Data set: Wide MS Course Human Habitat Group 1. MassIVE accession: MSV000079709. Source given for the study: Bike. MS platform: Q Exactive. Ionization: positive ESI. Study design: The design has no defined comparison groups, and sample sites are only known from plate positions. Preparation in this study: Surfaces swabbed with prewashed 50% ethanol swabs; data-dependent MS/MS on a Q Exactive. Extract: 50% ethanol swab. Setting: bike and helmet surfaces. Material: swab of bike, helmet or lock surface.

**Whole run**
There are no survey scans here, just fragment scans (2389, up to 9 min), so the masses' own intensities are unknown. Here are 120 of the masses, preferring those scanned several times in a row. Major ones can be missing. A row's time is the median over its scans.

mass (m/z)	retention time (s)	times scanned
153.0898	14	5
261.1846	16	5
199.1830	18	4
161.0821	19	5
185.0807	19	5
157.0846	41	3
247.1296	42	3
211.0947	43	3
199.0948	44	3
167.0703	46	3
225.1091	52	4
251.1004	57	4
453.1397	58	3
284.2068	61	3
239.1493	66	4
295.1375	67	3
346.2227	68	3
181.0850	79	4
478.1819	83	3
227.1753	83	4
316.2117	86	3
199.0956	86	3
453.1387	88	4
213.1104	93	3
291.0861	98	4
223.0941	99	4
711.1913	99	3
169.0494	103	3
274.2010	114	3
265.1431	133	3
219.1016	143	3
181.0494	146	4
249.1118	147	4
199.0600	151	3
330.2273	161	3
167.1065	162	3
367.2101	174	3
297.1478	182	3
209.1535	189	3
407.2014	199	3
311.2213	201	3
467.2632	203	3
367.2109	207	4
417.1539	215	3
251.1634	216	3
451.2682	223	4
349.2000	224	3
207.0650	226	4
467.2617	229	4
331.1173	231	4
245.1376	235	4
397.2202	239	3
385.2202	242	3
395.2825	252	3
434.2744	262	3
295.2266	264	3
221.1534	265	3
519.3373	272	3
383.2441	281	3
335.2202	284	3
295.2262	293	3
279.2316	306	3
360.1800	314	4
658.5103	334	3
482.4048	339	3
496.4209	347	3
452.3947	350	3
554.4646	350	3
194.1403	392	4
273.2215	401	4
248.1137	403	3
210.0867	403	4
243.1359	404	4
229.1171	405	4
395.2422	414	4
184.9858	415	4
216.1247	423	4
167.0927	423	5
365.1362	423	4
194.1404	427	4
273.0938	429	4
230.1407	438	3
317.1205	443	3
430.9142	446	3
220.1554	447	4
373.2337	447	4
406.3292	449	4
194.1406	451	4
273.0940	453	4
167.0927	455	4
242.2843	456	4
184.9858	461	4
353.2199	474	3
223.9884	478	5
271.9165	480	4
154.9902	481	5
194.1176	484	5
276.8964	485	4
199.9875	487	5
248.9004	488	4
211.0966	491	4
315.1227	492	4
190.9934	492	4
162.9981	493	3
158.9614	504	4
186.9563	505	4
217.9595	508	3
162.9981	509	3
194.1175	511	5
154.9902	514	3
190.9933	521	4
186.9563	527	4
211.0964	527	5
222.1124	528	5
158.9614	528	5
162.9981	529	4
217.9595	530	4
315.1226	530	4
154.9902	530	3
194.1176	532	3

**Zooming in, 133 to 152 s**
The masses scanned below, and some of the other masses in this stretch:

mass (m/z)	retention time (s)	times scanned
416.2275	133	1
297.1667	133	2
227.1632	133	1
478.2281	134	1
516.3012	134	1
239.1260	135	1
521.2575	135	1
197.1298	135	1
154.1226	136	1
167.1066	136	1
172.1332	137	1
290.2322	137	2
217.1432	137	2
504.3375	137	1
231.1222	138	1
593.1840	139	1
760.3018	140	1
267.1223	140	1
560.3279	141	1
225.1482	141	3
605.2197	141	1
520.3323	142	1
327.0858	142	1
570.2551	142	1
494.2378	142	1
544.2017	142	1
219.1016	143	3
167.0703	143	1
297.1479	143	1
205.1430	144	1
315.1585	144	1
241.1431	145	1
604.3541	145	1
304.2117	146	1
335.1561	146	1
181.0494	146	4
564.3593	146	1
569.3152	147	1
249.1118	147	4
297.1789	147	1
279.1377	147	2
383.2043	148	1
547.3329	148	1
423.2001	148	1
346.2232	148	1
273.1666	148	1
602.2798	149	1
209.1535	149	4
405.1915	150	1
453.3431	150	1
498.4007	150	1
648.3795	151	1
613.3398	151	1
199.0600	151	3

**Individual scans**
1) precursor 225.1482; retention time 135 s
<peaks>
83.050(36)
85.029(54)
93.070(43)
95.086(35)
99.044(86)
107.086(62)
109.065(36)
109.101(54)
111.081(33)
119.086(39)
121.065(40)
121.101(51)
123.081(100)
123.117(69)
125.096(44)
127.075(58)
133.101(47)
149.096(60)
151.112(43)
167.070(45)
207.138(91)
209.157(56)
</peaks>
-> The ion is C13H21O3+.
Fragment ions:
- 207.138 C13H19O2+ (H2O lost)
- 167.070 C9H11O3+ (C4H10 lost)
- 151.112 C10H15O+ (C3H6O2 lost)
- 149.096 C10H13O+ (C3H8O2 lost)
- 133.101 C10H13+ (C3H8O3 lost)
- 127.075 C7H11O2+ (C6H10O lost)
- 123.117 C9H15+
- 121.101 C9H13+
- 121.065 C8H9O+
- 119.086 C9H11+
- 111.081 C7H11O+
- 109.101 C8H13+
- 109.065 C7H9O+
- 107.086 C8H11+
- 99.044 C5H7O2+
- 95.086 C7H11+
- 93.070 C7H9+
- 85.029 C4H5O2+
- 83.050 C5H7O+

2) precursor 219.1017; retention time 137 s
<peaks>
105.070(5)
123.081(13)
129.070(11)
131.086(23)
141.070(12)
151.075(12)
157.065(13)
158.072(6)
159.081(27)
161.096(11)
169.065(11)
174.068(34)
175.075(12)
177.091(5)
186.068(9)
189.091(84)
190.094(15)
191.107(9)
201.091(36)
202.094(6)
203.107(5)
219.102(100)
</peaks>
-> The ion is C13H15O3+.
Fragment ions:
- 219.102 C13H15O3+ (precursor)
- 201.091 C13H13O2+ (H2O lost)
- 191.107 C12H15O2+ (CO lost)
- 189.091 C12H13O2+ (CH2O lost)
- 186.068 C12H10O2+•
- 177.091 C11H13O2+ (C2H2O lost)
- 175.075 C11H11O2+ (C2H4O lost)
- 174.068 C11H10O2+•
- 169.065 C12H9O+
- 161.096 C11H13O+ (C2H2O2 lost)
- 159.081 C11H11O+ (C2H4O2 lost)
- 157.065 C11H9O+ (C2H6O2 lost)
- 151.075 C9H11O2+ (C4H4O lost)
- 141.070 C11H9+ (C2H6O3 lost)
- 131.086 C10H11+ (C3H4O3 lost)
- 129.070 C10H9+ (C3H6O3 lost)
- 105.070 C8H9+

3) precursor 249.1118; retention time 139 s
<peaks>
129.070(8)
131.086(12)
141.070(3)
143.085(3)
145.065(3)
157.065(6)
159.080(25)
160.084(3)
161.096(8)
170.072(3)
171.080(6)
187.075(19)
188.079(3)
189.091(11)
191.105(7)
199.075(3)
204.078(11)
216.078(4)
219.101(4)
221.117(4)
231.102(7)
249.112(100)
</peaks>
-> The ion is C14H17O4+. May be an in-source fragment.
Fragment ions:
- 249.112 C14H17O4+ (precursor)
- 231.102 C14H15O3+ (H2O lost)
- 221.117 C13H17O3+ (CO lost)
- 219.101 C13H15O3+ (CH2O lost)
- 216.078 C13H12O3+•
- 204.078 C12H12O3+•
- 199.075 C13H11O2+
- 189.091 C12H13O2+ (C2H4O2 lost)
- 187.075 C12H11O2+ (C2H6O2 lost)
- 171.080 C12H11O+ (C2H6O3 lost)
- 170.072 C12H10O+•
- 161.096 C11H13O+ (C3H4O3 lost)
- 159.080 C11H11O+ (C3H6O3 lost)
- 157.065 C11H9O+ (C3H8O3 lost)
- 145.065 C10H9O+
- 143.085 C11H11+
- 141.070 C11H9+
- 131.086 C10H11+
- 129.070 C10H9+

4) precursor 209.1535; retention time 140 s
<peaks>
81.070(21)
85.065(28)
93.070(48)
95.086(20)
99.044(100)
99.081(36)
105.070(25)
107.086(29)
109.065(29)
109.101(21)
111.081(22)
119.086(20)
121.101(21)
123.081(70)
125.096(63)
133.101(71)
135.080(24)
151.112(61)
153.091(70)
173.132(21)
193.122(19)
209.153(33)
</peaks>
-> The ion is C13H21O2+.
Fragment ions:
- 209.153 C13H21O2+ (precursor)
- 193.122 C12H17O2+ (CH4 lost)
- 173.132 C13H17+ (2 H2O lost)
- 153.091 C9H13O2+ (C4H8 lost)
- 151.112 C10H15O+ (C3H6O lost)
- 133.101 C10H13+ (C3H8O2 lost)
- 121.101 C9H13+ (C4H8O2 lost)
- 119.086 C9H11+ (C4H10O2 lost)
- 111.081 C7H11O+ (C6H10O lost)
- 109.101 C8H13+
- 109.065 C7H9O+
- 107.086 C8H11+
- 105.070 C8H9+
- 99.081 C6H11O+
- 99.044 C5H7O2+
- 95.086 C7H11+
- 93.070 C7H9+
- 85.065 C5H9O+
- 81.070 C6H9+

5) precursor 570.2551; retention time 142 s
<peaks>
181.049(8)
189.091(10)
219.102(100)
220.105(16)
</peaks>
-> Tentatively 5'-Methoxyisolariciresinol 3alpha-O-beta-glucopyranoside, COc1cc2c(cc1O)C(c1cc(OC)c(O)c(OC)c1)C(COC1OC(CO)C(O)C(O)C1O)C(CO)C2 or a related isomer (C27H36O12, [M+NH4]+).
Fragment ions:
- 219.102 C13H15O3+
- 189.091 C12H13O2+
- 181.049 C9H9O4+
Structure candidates for C27H36O12 [M+NH4]+, most likely first:
- 5'-Methoxyisolariciresinol 3alpha-O-beta-glucopyranoside, COc1cc2c(cc1O)C(c1cc(OC)c(O)c(OC)c1)C(COC1OC(CO)C(O)C(O)C1O)C(CO)C2 0.18
- Lyoniside, COc1cc(C2c3c(cc(OC)c(O)c3OC)CC(CO)C2COC2OCC(O)C(O)C2O)cc(OC)c1O 0.13
- not listed 0.69

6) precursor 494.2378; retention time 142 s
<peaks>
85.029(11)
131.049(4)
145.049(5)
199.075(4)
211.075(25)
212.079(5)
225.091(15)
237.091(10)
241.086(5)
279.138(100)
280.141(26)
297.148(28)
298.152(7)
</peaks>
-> C25H36NO9+; most likely C25H32O9 as [M+NH4]+. No structure assigned.

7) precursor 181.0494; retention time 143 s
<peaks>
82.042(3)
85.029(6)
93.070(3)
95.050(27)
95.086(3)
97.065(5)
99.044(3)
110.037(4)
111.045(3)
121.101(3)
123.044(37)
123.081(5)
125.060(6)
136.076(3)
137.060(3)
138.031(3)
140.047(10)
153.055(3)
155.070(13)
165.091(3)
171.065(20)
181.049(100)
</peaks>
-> The ion is C9H9O4+. May be an in-source fragment.
Fragment ions:
- 181.049 C9H9O4+ (precursor)
- 153.055 C8H9O3+ (CO lost)
- 140.047 C7H8O3+•
- 137.060 C8H9O2+ (CO2 lost)
- 125.060 C7H9O2+ (C2O2 lost)
- 123.044 C7H7O2+ (C2H2O2 lost)
- 111.045 C6H7O2+ (C3H2O2 lost)
- 110.037 C6H6O2+•
- 99.044 C5H7O2+ (C4H2O2 lost)
- 97.065 C6H9O+ (C3O3 lost)
- 95.050 C6H7O+ (C3H2O3 lost)
- 93.070 C7H9+ (C2O4 lost)
- 85.029 C4H5O2+ (C5H4O2 lost)

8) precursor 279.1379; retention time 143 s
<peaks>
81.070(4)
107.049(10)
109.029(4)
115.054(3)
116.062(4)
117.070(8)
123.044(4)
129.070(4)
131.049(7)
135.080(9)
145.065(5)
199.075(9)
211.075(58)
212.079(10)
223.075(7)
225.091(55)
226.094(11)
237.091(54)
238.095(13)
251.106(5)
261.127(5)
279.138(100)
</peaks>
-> The ion is C19H19O2+.
Fragment ions:
- 279.138 C19H19O2+ (precursor)
- 261.127 C19H17O+ (H2O lost)
- 251.106 C17H15O2+ (C2H4 lost)
- 237.091 C16H13O2+ (C3H6 lost)
- 225.091 C15H13O2+ (C4H6 lost)
- 223.075 C15H11O2+ (C4H8 lost)
- 211.075 C14H11O2+ (C5H8 lost)
- 199.075 C13H11O2+ (C6H8 lost)
- 145.065 C10H9O+
- 131.049 C9H7O+
- 129.070 C10H9+
- 123.044 C7H7O2+
- 117.070 C9H9+
- 115.054 C9H7+
- 109.029 C6H5O2+
- 107.049 C7H7O+
- 81.070 C6H9+

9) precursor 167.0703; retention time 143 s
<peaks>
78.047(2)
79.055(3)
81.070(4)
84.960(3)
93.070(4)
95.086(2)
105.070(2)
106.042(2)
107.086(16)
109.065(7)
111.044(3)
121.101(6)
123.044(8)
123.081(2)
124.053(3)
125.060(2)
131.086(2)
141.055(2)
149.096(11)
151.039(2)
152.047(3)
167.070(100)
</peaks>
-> C9H11O3+; most likely C9H10O3 as [M+H]+. No structure assigned.
Fragment ions:
- 167.070 C9H11O3+ (precursor)
- 152.047 C8H8O3+•
- 151.039 C8H7O3+ (CH4 lost)
- 141.055 C7H9O3+ (C2H2 lost)
- 125.060 C7H9O2+ (C2H2O lost)
- 124.053 C7H8O2+•
- 123.044 C7H7O2+ (C2H4O lost)
- 111.044 C6H7O2+ (C3H4O lost)
- 109.065 C7H9O+ (C2H2O2 lost)
- 105.070 C8H9+ (CH2O3 lost)
- 95.086 C7H11+ (C2O3 lost)
- 93.070 C7H9+ (C2H2O3 lost)
- 81.070 C6H9+ (C3H2O3 lost)
- 79.055 C6H7+ (C3H4O3 lost)
- 78.047 C6H6+•

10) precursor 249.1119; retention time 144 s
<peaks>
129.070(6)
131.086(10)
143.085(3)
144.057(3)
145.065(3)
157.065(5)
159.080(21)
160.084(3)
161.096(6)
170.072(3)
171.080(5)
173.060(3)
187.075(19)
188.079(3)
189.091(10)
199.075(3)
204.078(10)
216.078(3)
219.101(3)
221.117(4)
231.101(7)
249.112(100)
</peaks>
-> The ion is C14H17O4+.
Fragment ions:
- 249.112 C14H17O4+ (precursor)
- 231.101 C14H15O3+ (H2O lost)
- 221.117 C13H17O3+ (CO lost)
- 219.101 C13H15O3+ (CH2O lost)
- 216.078 C13H12O3+•
- 204.078 C12H12O3+•
- 199.075 C13H11O2+
- 189.091 C12H13O2+ (C2H4O2 lost)
- 187.075 C12H11O2+ (C2H6O2 lost)
- 173.060 C11H9O2+ (C3H8O2 lost)
- 171.080 C12H11O+ (C2H6O3 lost)
- 170.072 C12H10O+•
- 161.096 C11H13O+ (C3H4O3 lost)
- 159.080 C11H11O+ (C3H6O3 lost)
- 157.065 C11H9O+ (C3H8O3 lost)
- 145.065 C10H9O+
- 144.057 C10H8O+•
- 143.085 C11H11+
- 131.086 C10H11+
- 129.070 C10H9+

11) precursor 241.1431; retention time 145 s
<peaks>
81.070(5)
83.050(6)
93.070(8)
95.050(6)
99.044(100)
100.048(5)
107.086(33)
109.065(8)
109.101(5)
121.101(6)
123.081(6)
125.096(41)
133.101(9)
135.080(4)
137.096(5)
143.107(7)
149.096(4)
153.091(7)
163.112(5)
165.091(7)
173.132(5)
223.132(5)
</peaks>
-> C13H21O4+; most likely C13H20O4 as [M+H]+. No structure assigned.
Fragment ions:
- 165.091 C10H13O2+ (C3H8O2 lost)
- 163.112 C11H15O+ (C2H6O3 lost)
- 153.091 C9H13O2+ (C4H8O2 lost)
- 149.096 C10H13O+ (C3H8O3 lost)
- 143.107 C8H15O2+ (C5H6O2 lost)
- 137.096 C9H13O+
- 133.101 C10H13+
- 121.101 C9H13+
- 109.101 C8H13+
- 109.065 C7H9O+
- 107.086 C8H11+
- 99.044 C5H7O2+
- 95.050 C6H7O+
- 93.070 C7H9+
- 83.050 C5H7O+
- 81.070 C6H9+
Structure candidates for C13H20O4 [M+H]+, most likely first:
- 6,6-dimethylundecane-2,5,7,10-tetrone, CC(=O)CCC(=O)C(C)(C)C(=O)CCC(C)=O (in silico) 0.13
- tridecane-2,5,9,12-tetrone, CC(=O)CCC(=O)CCCC(=O)CCC(C)=O 0.08
- CC12CCC3(OO1)C(C)(C)CCC(=O)C3(C)O2 0.03
- not listed 0.76

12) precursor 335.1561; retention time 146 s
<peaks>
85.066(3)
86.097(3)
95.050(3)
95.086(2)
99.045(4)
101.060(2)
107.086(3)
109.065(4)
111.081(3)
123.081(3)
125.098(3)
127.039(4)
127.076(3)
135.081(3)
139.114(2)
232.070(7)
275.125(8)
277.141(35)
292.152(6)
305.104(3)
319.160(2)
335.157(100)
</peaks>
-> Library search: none. Tentative formulas, best first: C12H23N4O7+ 0.20. Precursor loses HNCO to 292.152. By mass alone: 127.076 C7H11O2+, 127.039 C6H7O3+, 111.081 C7H11O+, 109.065 C7H9O+, 107.086 C8H11+, 101.060 C5H9O2+, 99.045 C5H7O2+, 95.086 C7H11+, 95.050 C6H7O+, 86.097 C5H12N+.

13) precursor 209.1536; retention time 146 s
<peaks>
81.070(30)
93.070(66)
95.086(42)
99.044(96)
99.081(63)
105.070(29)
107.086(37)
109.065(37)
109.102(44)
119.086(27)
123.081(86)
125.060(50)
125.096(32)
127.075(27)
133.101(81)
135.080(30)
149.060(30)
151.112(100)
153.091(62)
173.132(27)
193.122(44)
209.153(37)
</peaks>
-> The ion is C13H21O2+.
Fragment ions:
- 209.153 C13H21O2+ (precursor)
- 193.122 C12H17O2+ (CH4 lost)
- 173.132 C13H17+ (2 H2O lost)
- 153.091 C9H13O2+ (C4H8 lost)
- 151.112 C10H15O+ (C3H6O lost)
- 133.101 C10H13+ (C3H8O2 lost)
- 127.075 C7H11O2+ (C6H10 lost)
- 125.060 C7H9O2+ (C6H12 lost)
- 119.086 C9H11+ (C4H10O2 lost)
- 109.102 C8H13+
- 109.065 C7H9O+
- 107.086 C8H11+
- 105.070 C8H9+
- 99.081 C6H11O+
- 99.044 C5H7O2+
- 95.086 C7H11+
- 93.070 C7H9+
- 81.070 C6H9+

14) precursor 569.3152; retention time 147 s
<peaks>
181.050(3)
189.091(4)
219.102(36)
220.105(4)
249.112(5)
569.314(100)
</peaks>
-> [M+Na]+ of C24H50O13, probably dodecaethylene glycol, OCCOCCOCCOCCOCCOCCOCCOCCOCCOCCOCCOCCO. Another ion of the same compound would help confirm this.
Fragment ions:
- 569.314 C24H50NaO13+ (precursor)
- 249.112 C14H17O4+
- 219.102 C13H15O3+
- 189.091 C12H13O2+
- 181.050 C9H9O4+

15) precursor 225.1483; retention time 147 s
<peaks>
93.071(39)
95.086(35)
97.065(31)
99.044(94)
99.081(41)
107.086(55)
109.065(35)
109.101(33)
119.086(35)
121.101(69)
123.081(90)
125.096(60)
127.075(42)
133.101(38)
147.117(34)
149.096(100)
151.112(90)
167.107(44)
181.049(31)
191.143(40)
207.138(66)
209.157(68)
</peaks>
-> The ion is C13H21O3+.
Fragment ions:
- 207.138 C13H19O2+ (H2O lost)
- 167.107 C10H15O2+ (C3H6O lost)
- 151.112 C10H15O+ (C3H6O2 lost)
- 149.096 C10H13O+ (C3H8O2 lost)
- 147.117 C11H15+ (C2H6O3 lost)
- 133.101 C10H13+ (C3H8O3 lost)
- 127.075 C7H11O2+ (C6H10O lost)
- 121.101 C9H13+
- 119.086 C9H11+
- 109.101 C8H13+
- 109.065 C7H9O+
- 107.086 C8H11+
- 99.081 C6H11O+
- 99.044 C5H7O2+
- 97.065 C6H9O+
- 95.086 C7H11+

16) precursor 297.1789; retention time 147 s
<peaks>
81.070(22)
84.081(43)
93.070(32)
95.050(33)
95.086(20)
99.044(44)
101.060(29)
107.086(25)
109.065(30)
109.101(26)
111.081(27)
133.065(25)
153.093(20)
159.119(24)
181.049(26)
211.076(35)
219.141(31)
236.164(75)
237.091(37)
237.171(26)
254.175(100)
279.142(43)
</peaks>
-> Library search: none. Formula: undetermined. By mass alone: 111.081 C7H11O+, 109.101 C8H13+, 101.060 C5H9O2+, 99.044 C5H7O2+, 95.086 C7H11+, 95.050 C6H7O+, 93.070 C7H9+, 84.081 C5H10N+, 81.070 C6H9+.

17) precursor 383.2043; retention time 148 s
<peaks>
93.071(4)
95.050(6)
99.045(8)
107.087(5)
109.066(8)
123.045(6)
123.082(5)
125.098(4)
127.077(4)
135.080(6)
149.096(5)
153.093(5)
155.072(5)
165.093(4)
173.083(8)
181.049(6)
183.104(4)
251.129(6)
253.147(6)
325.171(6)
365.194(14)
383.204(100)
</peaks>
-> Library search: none. Formula: undetermined. Precursor loses H2O to 365.194. By mass alone: 149.096 C10H13O+, 123.045 C7H7O2+, 99.045 C5H7O2+, 95.050 C6H7O+.

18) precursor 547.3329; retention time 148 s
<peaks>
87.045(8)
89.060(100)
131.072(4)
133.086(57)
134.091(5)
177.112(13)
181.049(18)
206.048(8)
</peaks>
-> Appears at about the same time as scan 14, and together they fit one molecule, C24H50O13, as [M+Na]+ there and [M+H]+ here. [M+H]+ of C24H50O13, probably dodecaethylene glycol, OCCOCCOCCOCCOCCOCCOCCOCCOCCOCCOCCOCCO. Class: Organooxygen compounds.
Fragment ions:
- 181.049 C9H9O4+
- 177.112 C8H17O4+ (*CCOCCOCCOCCO)
- 133.086 C6H13O3+ (*CCOCCOCCO)
- 89.060 C4H9O2+ (*CCOCCO)
- 87.045 C4H7O2+
Structure candidates for C24H50O13 [M+H]+, most likely first:
- dodecaethylene glycol, OCCOCCOCCOCCOCCOCCOCCOCCOCCOCCOCCOCCO 0.81
- not listed 0.19

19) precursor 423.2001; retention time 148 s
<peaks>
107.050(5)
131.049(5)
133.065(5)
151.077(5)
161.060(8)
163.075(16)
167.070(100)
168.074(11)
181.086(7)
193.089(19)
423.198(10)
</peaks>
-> [M+H]+ of C22H30O8; best candidate, uncertain: 5,5'-Dimethoxysecoisolariciresinol, COc1cc(CC(CO)C(CO)Cc2cc(OC)c(O)c(OC)c2)cc(OC)c1O.
Fragment ions:
- 423.198 C22H31O8+ (precursor)
- 181.086 C10H13O3+
- 167.070 C9H11O3+
- 163.075 C10H11O2+
- 161.060 C10H9O2+
- 133.065 C9H9O+
- 131.049 C9H7O+
- 107.050 C7H7O+
Structure candidates for C22H30O8 [M+H]+, most likely first:
- 5,5'-Dimethoxysecoisolariciresinol, COc1cc(CC(CO)C(CO)Cc2cc(OC)c(O)c(OC)c2)cc(OC)c1O 0.55
- COc1cc(CC(O)C(O)CC(O)CCc2cc(OC)c(O)c(OC)c2)ccc1O 0.04
- not listed 0.41

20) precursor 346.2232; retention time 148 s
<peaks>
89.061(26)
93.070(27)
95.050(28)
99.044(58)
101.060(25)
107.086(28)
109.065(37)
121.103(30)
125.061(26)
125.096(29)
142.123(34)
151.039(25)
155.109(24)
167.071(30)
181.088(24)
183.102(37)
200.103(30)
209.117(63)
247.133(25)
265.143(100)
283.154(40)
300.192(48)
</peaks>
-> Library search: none. Tentative formulas, best first: C17H32NO6+ 0.14. By mass alone: 142.123 C8H16NO+, 109.065 C7H9O+, 107.086 C8H11+, 101.060 C5H9O2+, 99.044 C5H7O2+, 95.050 C6H7O+, 93.070 C7H9+.

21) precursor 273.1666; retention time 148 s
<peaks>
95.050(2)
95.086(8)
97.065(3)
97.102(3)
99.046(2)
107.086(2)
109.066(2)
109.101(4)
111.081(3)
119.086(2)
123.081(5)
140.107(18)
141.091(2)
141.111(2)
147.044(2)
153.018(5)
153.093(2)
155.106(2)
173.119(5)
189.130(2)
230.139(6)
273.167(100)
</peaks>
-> The ion is C12H26NaO5+. Another ion of the same compound would help confirm this.

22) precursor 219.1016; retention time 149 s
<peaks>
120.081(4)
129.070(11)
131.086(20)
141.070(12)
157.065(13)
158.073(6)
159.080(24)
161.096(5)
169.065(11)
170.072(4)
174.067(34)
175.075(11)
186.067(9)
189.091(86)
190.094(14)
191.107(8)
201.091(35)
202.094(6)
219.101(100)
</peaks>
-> The ion is C13H15O3+.
Fragment ions:
- 219.101 C13H15O3+ (precursor)
- 201.091 C13H13O2+ (H2O lost)
- 191.107 C12H15O2+ (CO lost)
- 189.091 C12H13O2+ (CH2O lost)
- 186.067 C12H10O2+•
- 175.075 C11H11O2+ (C2H4O lost)
- 174.067 C11H10O2+•
- 169.065 C12H9O+
- 161.096 C11H13O+ (C2H2O2 lost)
- 159.080 C11H11O+ (C2H4O2 lost)
- 157.065 C11H9O+ (C2H6O2 lost)
- 141.070 C11H9+ (C2H6O3 lost)
- 131.086 C10H11+ (C3H4O3 lost)
- 129.070 C10H9+ (C3H6O3 lost)

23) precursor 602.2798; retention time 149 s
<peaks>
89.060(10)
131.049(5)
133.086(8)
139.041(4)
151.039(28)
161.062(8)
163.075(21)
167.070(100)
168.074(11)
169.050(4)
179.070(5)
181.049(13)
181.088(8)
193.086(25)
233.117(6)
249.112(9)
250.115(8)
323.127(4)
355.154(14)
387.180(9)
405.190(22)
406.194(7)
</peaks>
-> Tentatively COc1cc(CC(CO)C(COC2OC(CO)C(O)C(O)C2O)Cc2cc(OC)c(O)c(OC)c2)cc(OC)c1O or a related isomer (C28H40O13, [M+NH4]+).
Fragment ions:
- 405.190 C22H29O7+
- 323.127 C20H19O4+
- 249.112 C14H17O4+
- 233.117 C14H17O3+
- 193.086 C11H13O3+
- 181.049 C9H9O4+
- 179.070 C10H11O3+
- 169.050 C8H9O4+
- 167.070 C9H11O3+
- 163.075 C10H11O2+
- 151.039 C8H7O3+
- 133.086 C6H13O3+
- 131.049 C9H7O+
- 89.060 C4H9O2+
Structure candidates for C28H40O13 [M+NH4]+, most likely first:
- COc1cc(CC(CO)C(COC2OC(CO)C(O)C(O)C2O)Cc2cc(OC)c(O)c(OC)c2)cc(OC)c1O 0.23
- COCC(Cc1cc(OC)c(O)c(OC)c1)C(COC1OC(CO)C(O)C(O)C1O)Cc1cc(O)c(O)c(OC)c1 0.04
- COc1cc(CC(CO)C(CO)Cc2cc(OC)c(OC3OC(CO)C(O)C(O)C3O)c(OC)c2)cc(OC)c1O 0.03
- not listed 0.70

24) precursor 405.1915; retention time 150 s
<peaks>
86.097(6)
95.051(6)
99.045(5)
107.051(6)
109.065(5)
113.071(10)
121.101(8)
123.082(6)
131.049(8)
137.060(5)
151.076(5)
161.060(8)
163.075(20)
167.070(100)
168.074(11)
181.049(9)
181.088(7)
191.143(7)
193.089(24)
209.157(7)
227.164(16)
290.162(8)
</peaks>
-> Tentative composition C22H29O7+. A better scan would help confirm this.
Fragment ions:
- 227.164 C13H23O3+
- 191.143 C13H19O+
- 181.049 C9H9O4+
- 167.070 C9H11O3+
- 163.075 C10H11O2+
- 161.060 C10H9O2+
- 151.076 C9H11O2+
- 137.060 C8H9O2+
- 131.049 C9H7O+
- 121.101 C9H13+
- 109.065 C7H9O+
- 99.045 C5H7O2+

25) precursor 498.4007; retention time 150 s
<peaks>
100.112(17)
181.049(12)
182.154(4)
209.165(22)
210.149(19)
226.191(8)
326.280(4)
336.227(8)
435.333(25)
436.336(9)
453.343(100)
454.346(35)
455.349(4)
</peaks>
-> Tentative composition C25H56NO8+. The call may need more than this one scan.
Fragment ions:
- 453.343 C23H49O8+ (C2H7N lost)
- 435.333 C23H47O7+
- 210.149 C12H20NO2+
- 182.154 C11H20NO+
Structure candidates for C25H52O8 [M+NH4]+, most likely first:
- CCCCCCCCCCCOCCOCCOCCOCCOCCOCCOCCO 0.29
- not listed 0.71

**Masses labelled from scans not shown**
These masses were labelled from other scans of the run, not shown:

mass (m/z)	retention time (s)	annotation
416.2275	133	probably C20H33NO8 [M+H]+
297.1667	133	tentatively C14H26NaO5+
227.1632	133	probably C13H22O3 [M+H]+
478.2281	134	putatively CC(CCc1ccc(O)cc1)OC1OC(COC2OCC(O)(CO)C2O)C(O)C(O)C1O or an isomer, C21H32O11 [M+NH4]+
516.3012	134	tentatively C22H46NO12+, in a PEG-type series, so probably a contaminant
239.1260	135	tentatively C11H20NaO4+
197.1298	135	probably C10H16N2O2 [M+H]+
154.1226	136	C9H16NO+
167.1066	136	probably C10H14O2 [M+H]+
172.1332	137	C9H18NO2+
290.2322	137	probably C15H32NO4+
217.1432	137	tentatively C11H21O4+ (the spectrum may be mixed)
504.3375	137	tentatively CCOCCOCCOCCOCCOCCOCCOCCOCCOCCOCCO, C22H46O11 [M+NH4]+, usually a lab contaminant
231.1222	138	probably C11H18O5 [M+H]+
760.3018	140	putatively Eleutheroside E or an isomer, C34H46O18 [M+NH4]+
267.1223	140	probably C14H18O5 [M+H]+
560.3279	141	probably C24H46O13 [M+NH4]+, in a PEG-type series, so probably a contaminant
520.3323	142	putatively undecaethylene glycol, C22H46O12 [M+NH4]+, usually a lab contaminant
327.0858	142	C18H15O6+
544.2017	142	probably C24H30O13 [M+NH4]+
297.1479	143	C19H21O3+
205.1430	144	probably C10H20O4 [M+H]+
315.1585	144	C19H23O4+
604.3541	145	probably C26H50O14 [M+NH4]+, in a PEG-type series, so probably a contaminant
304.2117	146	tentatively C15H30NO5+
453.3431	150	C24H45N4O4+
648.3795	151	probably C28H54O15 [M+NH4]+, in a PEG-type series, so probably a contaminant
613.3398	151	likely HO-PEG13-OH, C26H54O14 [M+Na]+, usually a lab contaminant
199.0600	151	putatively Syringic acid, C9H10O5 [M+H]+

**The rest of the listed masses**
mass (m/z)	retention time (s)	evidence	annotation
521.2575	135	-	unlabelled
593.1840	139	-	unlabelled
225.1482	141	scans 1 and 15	C13H21O3+
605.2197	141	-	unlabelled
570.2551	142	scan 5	tentatively 5'-Methoxyisolariciresinol 3alpha-O-beta-glucopyranoside or an isomer, C27H36O12 [M+NH4]+
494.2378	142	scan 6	probably C25H32O9 [M+NH4]+
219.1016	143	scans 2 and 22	C13H15O3+
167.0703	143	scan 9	probably C9H10O3 [M+H]+
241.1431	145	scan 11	probably C13H20O4 [M+H]+
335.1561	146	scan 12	unlabelled
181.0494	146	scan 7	C9H9O4+
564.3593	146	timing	probably [M+NH4]+ of the molecule that gives 547.3329 (likely dodecaethylene glycol), usually a lab contaminant
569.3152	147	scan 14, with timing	probably [M+Na]+ of the molecule that gives 547.3329 (likely dodecaethylene glycol), usually a lab contaminant
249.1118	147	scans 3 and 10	C14H17O4+
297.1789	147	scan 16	unlabelled
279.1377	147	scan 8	C19H19O2+
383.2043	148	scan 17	unlabelled
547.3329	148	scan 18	likely dodecaethylene glycol, C24H50O13 [M+H]+, usually a lab contaminant
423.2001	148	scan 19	tentatively 5,5'-Dimethoxysecoisolariciresinol, C22H30O8 [M+H]+
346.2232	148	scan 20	unlabelled
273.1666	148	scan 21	probably C12H26NaO5+
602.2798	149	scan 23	tentatively COc1cc(CC(CO)C(COC2OC(CO)C(O)C(O)C2O)Cc2cc(OC)c(O)c(OC)c2)cc(OC)c1O or an isomer, C28H40O13 [M+NH4]+
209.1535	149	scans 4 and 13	C13H21O2+
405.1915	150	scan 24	tentatively C22H29O7+
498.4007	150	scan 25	tentatively C25H56NO8+

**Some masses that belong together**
- At 148 s, 3 masses probably come from one molecule, likely dodecaethylene glycol (C24H50O13), usually a lab contaminant: 547.3329 [M+H]+, 569.3152 [M+Na]+ and 564.3593 [M+NH4]+.